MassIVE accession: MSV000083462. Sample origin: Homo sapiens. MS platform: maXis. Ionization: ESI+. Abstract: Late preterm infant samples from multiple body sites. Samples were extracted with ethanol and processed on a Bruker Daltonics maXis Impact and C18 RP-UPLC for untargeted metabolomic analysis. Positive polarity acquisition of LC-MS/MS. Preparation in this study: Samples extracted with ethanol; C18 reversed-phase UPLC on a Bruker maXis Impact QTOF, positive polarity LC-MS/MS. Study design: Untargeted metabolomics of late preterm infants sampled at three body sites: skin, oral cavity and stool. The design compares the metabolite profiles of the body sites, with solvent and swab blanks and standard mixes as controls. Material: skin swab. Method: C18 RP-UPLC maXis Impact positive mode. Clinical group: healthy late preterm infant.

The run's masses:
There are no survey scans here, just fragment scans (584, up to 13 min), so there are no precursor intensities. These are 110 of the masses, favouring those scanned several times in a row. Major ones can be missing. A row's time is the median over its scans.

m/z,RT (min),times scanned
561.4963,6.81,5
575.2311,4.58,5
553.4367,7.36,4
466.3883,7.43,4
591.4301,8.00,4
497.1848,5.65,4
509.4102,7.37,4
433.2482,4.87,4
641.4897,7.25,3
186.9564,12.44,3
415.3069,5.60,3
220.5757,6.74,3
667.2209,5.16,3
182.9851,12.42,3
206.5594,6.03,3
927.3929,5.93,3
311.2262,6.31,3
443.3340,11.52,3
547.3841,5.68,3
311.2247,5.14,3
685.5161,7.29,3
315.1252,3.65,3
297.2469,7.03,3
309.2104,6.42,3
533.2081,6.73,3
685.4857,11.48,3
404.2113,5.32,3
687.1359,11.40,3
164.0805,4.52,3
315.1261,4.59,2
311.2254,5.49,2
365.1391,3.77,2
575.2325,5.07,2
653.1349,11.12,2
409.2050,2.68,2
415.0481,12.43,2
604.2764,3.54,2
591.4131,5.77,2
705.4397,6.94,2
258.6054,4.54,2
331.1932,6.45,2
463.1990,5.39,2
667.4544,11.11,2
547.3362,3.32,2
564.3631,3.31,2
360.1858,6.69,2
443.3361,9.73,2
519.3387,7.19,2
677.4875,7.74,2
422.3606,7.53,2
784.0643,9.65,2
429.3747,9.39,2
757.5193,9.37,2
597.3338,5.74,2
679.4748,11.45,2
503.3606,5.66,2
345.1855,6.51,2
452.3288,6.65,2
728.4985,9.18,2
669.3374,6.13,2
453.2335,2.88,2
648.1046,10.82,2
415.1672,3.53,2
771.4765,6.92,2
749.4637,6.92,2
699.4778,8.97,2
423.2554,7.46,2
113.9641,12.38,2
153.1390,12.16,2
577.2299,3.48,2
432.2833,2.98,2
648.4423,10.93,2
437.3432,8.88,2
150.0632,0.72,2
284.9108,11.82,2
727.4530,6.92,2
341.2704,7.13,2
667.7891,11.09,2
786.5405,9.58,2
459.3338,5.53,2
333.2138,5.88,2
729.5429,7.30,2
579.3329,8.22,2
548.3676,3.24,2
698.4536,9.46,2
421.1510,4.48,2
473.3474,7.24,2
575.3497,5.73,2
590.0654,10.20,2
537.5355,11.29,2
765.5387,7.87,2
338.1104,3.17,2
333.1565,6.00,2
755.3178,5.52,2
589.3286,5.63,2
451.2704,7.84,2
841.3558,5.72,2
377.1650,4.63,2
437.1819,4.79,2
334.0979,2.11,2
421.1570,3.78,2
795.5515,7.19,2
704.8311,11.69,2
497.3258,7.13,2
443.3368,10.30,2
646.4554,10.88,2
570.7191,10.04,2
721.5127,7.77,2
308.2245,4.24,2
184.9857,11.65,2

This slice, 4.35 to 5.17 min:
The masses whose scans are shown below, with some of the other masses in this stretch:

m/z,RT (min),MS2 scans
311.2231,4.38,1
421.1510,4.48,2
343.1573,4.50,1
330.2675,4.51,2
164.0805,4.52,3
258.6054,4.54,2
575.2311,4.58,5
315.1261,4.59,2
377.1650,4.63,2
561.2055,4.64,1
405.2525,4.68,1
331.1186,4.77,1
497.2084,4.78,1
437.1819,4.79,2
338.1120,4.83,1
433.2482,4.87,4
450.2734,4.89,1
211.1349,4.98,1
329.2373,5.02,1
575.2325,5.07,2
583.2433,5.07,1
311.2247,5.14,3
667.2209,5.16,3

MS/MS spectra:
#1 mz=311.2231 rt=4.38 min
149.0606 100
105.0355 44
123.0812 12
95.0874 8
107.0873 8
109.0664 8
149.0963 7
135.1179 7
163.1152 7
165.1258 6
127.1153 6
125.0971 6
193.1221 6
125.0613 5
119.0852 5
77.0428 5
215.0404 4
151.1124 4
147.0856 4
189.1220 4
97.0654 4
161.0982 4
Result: Ion formula probably C18H31O4+. Confidence 0.72.
Assigned peaks: 95.0874 C7H11+ | 105.0355 C7H5O+ | 107.0873 C8H11+ | 109.0664 C7H9O+ | 119.0852 C9H11+ | 123.0812 C8H11O+ | 125.0613 C7H9O2+ | 125.0971 C8H13O+ | 135.1179 C10H15+ | 149.0606 C9H9O2+ | 149.0963 C10H13O+ | 151.1124 C10H15O+ | 165.1258 C11H17O+ | 193.1221 C12H17O2+

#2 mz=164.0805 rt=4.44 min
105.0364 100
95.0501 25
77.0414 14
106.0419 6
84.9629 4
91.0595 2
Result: Ion formula probably C10H11O2+. The selected precursor is its M+1 isotope peak.

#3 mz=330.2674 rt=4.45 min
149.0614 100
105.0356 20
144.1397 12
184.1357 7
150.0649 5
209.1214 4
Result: Ion formula probably C18H36NO4+. Confidence 0.50.
Assigned peaks: 105.0356 C7H5O+ | 144.1397 C8H18NO+ | 149.0614 C9H9O2+ | 184.1357 C10H18NO2+

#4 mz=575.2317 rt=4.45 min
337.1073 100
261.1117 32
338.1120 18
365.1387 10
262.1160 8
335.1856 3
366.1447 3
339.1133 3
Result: Ion formula probably C31H36NaO9+. Confidence 0.60.

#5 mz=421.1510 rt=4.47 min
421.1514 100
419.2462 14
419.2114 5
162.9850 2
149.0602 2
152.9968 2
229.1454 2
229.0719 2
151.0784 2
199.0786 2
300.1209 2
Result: Ion formula probably C19H26NaO9+. This scan alone may not settle the call.

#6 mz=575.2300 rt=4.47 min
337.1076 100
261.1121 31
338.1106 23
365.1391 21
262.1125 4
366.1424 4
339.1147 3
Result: Ion formula probably C31H36NaO9+. Confidence 0.60.

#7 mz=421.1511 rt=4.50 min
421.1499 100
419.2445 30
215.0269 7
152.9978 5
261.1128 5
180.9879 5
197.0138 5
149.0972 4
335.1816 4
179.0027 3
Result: Ion formula probably C19H26NaO9+. This scan alone may not settle the call.

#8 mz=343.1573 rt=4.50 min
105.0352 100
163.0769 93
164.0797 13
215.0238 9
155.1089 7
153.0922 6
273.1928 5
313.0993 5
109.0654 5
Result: Tentatively Di(propylene glycol) dibenzoate, CC(COCC(C)OC(=O)c1ccccc1)OC(=O)c1ccccc1 (C20H22O5, [M+H]+). Confidence 0.60.
Ranked candidates for C20H22O5 [M+H]+: Di(propylene glycol) dibenzoate, CC(COCC(C)OC(=O)c1ccccc1)OC(=O)c1ccccc1, p=0.60 | 2-(2-benzoyloxypropoxy)propyl benzoate, CC(COC(=O)c1ccccc1)OCC(C)OC(=O)c1ccccc1, p=0.11 | 3-(3-benzoyloxypropoxy)propyl benzoate, O=C(OCCCOCCCOC(=O)c1ccccc1)c1ccccc1, p=0.10 | 2-(1-benzoyloxypropan-2-yloxy)propyl benzoate, CC(COC(=O)c1ccccc1)OC(C)COC(=O)c1ccccc1, p=0.09 | not listed, p=0.10
Assigned peaks: 105.0352 C7H5O+ | 109.0654 C7H9O+ | 153.0922 C9H13O2+ | 155.1089 C9H15O2+ | 163.0769 C10H11O2+

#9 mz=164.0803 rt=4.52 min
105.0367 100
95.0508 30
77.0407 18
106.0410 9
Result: Ion formula probably C10H11O2+. The selected precursor is its M+1 isotope peak.

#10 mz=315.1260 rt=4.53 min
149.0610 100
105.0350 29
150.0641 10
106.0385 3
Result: Likely Diethylene glycol dibenzoate, O=C(OCCOCCOC(=O)c1ccccc1)c1ccccc1 or a close isomer (C18H18O5, [M+H]+). Confidence 0.89.
Ranked candidates for C18H18O5 [M+H]+: Diethylene glycol dibenzoate, O=C(OCCOCCOC(=O)c1ccccc1)c1ccccc1, p=0.48 | not listed, p=0.52
Assigned peaks: 105.0350 C7H5O+ | 149.0610 C9H9O2+

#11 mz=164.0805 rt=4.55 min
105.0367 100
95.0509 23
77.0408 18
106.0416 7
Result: Ion formula probably C10H11O2+. The selected precursor is its M+1 isotope peak.

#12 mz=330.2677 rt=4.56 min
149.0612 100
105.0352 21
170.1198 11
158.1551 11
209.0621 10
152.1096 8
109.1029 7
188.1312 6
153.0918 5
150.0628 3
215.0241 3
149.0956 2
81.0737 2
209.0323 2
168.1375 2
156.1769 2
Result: Ion formula probably C18H36NO4+. Confidence 0.51.
Assigned peaks: 105.0352 C7H5O+ | 109.1029 C8H13+ | 149.0612 C9H9O2+ | 153.0918 C9H13O2+ | 158.1551 C9H20NO+ | 170.1198 C9H16NO2+

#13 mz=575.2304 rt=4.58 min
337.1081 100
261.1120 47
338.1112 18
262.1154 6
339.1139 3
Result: Ion formula probably C31H36NaO9+. Confidence 0.60.

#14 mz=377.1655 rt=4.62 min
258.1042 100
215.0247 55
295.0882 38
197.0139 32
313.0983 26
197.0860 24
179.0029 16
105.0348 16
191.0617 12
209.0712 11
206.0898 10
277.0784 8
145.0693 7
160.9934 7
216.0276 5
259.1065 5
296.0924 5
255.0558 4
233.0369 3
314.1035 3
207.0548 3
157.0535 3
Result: Tentative formulas, best first: C18H25N4O3S+ 0.18. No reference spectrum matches.

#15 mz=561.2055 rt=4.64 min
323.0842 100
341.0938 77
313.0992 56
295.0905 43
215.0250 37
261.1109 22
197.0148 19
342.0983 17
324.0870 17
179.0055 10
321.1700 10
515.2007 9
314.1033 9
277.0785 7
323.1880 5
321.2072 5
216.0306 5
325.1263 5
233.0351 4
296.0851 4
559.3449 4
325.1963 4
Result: Tentative formulas, best first: C27H33N2O11+ 0.20. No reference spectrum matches.

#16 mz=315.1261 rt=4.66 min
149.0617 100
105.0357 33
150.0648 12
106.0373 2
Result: Likely Diethylene glycol dibenzoate, O=C(OCCOCCOC(=O)c1ccccc1)c1ccccc1 or a close isomer (C18H18O5, [M+H]+). Confidence 0.89.
Ranked candidates for C18H18O5 [M+H]+: Diethylene glycol dibenzoate, O=C(OCCOCCOC(=O)c1ccccc1)c1ccccc1, p=0.48 | not listed, p=0.52
Assigned peaks: 149.0617 C9H9O2+

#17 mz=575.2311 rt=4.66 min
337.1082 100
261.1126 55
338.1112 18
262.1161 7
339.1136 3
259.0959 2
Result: Ion formula probably C31H36NaO9+. Confidence 0.60.

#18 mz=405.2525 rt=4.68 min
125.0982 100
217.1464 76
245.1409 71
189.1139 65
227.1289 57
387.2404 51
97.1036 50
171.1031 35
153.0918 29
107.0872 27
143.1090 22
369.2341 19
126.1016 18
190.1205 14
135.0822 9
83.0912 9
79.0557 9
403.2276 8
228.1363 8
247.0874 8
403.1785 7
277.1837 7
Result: Ion formula probably C20H37O8+.
Assigned peaks: 79.0557 C6H7+ | 107.0872 C8H11+ | 125.0982 C8H13O+ | 135.0822 C9H11O+ | 153.0918 C9H13O2+ | 171.1031 C9H15O3+ | 189.1139 C9H17O4+ | 217.1464 C11H21O4+ | 227.1289 C12H19O4+ | 245.1409 C12H21O5+ | 387.2404 C20H35O7+ loss of H2O

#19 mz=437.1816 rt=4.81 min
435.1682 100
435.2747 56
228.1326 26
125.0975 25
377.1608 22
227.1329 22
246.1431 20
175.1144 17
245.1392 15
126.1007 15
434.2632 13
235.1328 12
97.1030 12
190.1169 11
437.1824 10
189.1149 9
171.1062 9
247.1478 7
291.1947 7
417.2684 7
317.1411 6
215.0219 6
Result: Ion formula probably C20H30NaO9+. This scan alone may not settle the call. Some main peaks are unassigned, so the spectrum may be mixed.

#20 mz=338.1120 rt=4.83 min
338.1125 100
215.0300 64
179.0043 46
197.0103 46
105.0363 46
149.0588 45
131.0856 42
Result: Tentatively Diethylene glycol dibenzoate, O=C(OCCOCCOC(=O)c1ccccc1)c1ccccc1 (C18H18O5, [M+Na]+). The selected precursor is its M+1 isotope peak. Confidence 0.56.

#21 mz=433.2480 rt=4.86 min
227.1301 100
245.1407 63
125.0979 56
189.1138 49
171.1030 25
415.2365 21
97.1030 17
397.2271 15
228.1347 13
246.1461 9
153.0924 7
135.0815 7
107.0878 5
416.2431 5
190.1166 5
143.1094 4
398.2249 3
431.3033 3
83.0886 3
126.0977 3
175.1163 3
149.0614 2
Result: Reads as magnesium adduct ion (MgC18H39N3O5S+). Confidence 0.54.

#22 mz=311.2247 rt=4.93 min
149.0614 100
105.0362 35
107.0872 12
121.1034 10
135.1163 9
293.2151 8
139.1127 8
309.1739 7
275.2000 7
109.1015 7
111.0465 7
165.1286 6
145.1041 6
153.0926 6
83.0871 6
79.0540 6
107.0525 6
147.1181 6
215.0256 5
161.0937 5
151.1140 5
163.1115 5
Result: Ion formula C18H31O4+; adduct and structure open. This scan alone may not settle the call. Confidence 0.96.
Assigned peaks: 79.0540 C6H7+ | 83.0871 C6H11+ | 107.0872 C8H11+ | 109.1015 C8H13+ | 135.1163 C10H15+ | 139.1127 C9H15O+ | 147.1181 C11H15+ | 149.0614 C9H9O2+ | 153.0926 C9H13O2+ | 163.1115 C11H15O+ | 165.1286 C11H17O+ | 275.2000 C18H27O2+ loss of 2 H2O | 293.2151 C18H29O3+ loss of H2O

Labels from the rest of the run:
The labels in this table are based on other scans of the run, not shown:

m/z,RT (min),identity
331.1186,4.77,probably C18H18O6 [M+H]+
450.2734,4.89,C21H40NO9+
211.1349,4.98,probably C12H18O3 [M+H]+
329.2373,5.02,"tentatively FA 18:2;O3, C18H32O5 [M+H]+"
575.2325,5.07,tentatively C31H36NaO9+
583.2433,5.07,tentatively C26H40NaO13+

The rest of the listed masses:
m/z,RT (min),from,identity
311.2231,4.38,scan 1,tentatively C18H31O4+
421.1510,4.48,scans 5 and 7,tentatively C19H26NaO9+
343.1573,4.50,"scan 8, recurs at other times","tentatively Di(propylene glycol) dibenzoate, C20H22O5 [M+H]+, usually a lab contaminant (perhaps background, or a peak's tail)"
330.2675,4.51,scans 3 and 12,tentatively C18H36NO4+
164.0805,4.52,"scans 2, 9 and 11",perhaps an isotope peak of C10H11O2+
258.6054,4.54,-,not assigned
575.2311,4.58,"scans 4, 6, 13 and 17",tentatively C31H36NaO9+
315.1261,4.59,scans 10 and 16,"likely Diethylene glycol dibenzoate or an isomer, C18H18O5 [M+H]+, usually a lab contaminant"
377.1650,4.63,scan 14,not assigned
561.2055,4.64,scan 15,not assigned
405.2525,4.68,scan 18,tentatively C20H37O8+
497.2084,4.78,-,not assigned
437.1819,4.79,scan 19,tentatively C20H30NaO9+ (the spectrum may be mixed)
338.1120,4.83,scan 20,perhaps an isotope peak of C18H18NaO5+
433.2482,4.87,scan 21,probably a magnesium adduct ion
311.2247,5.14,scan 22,probably C18H31O4+
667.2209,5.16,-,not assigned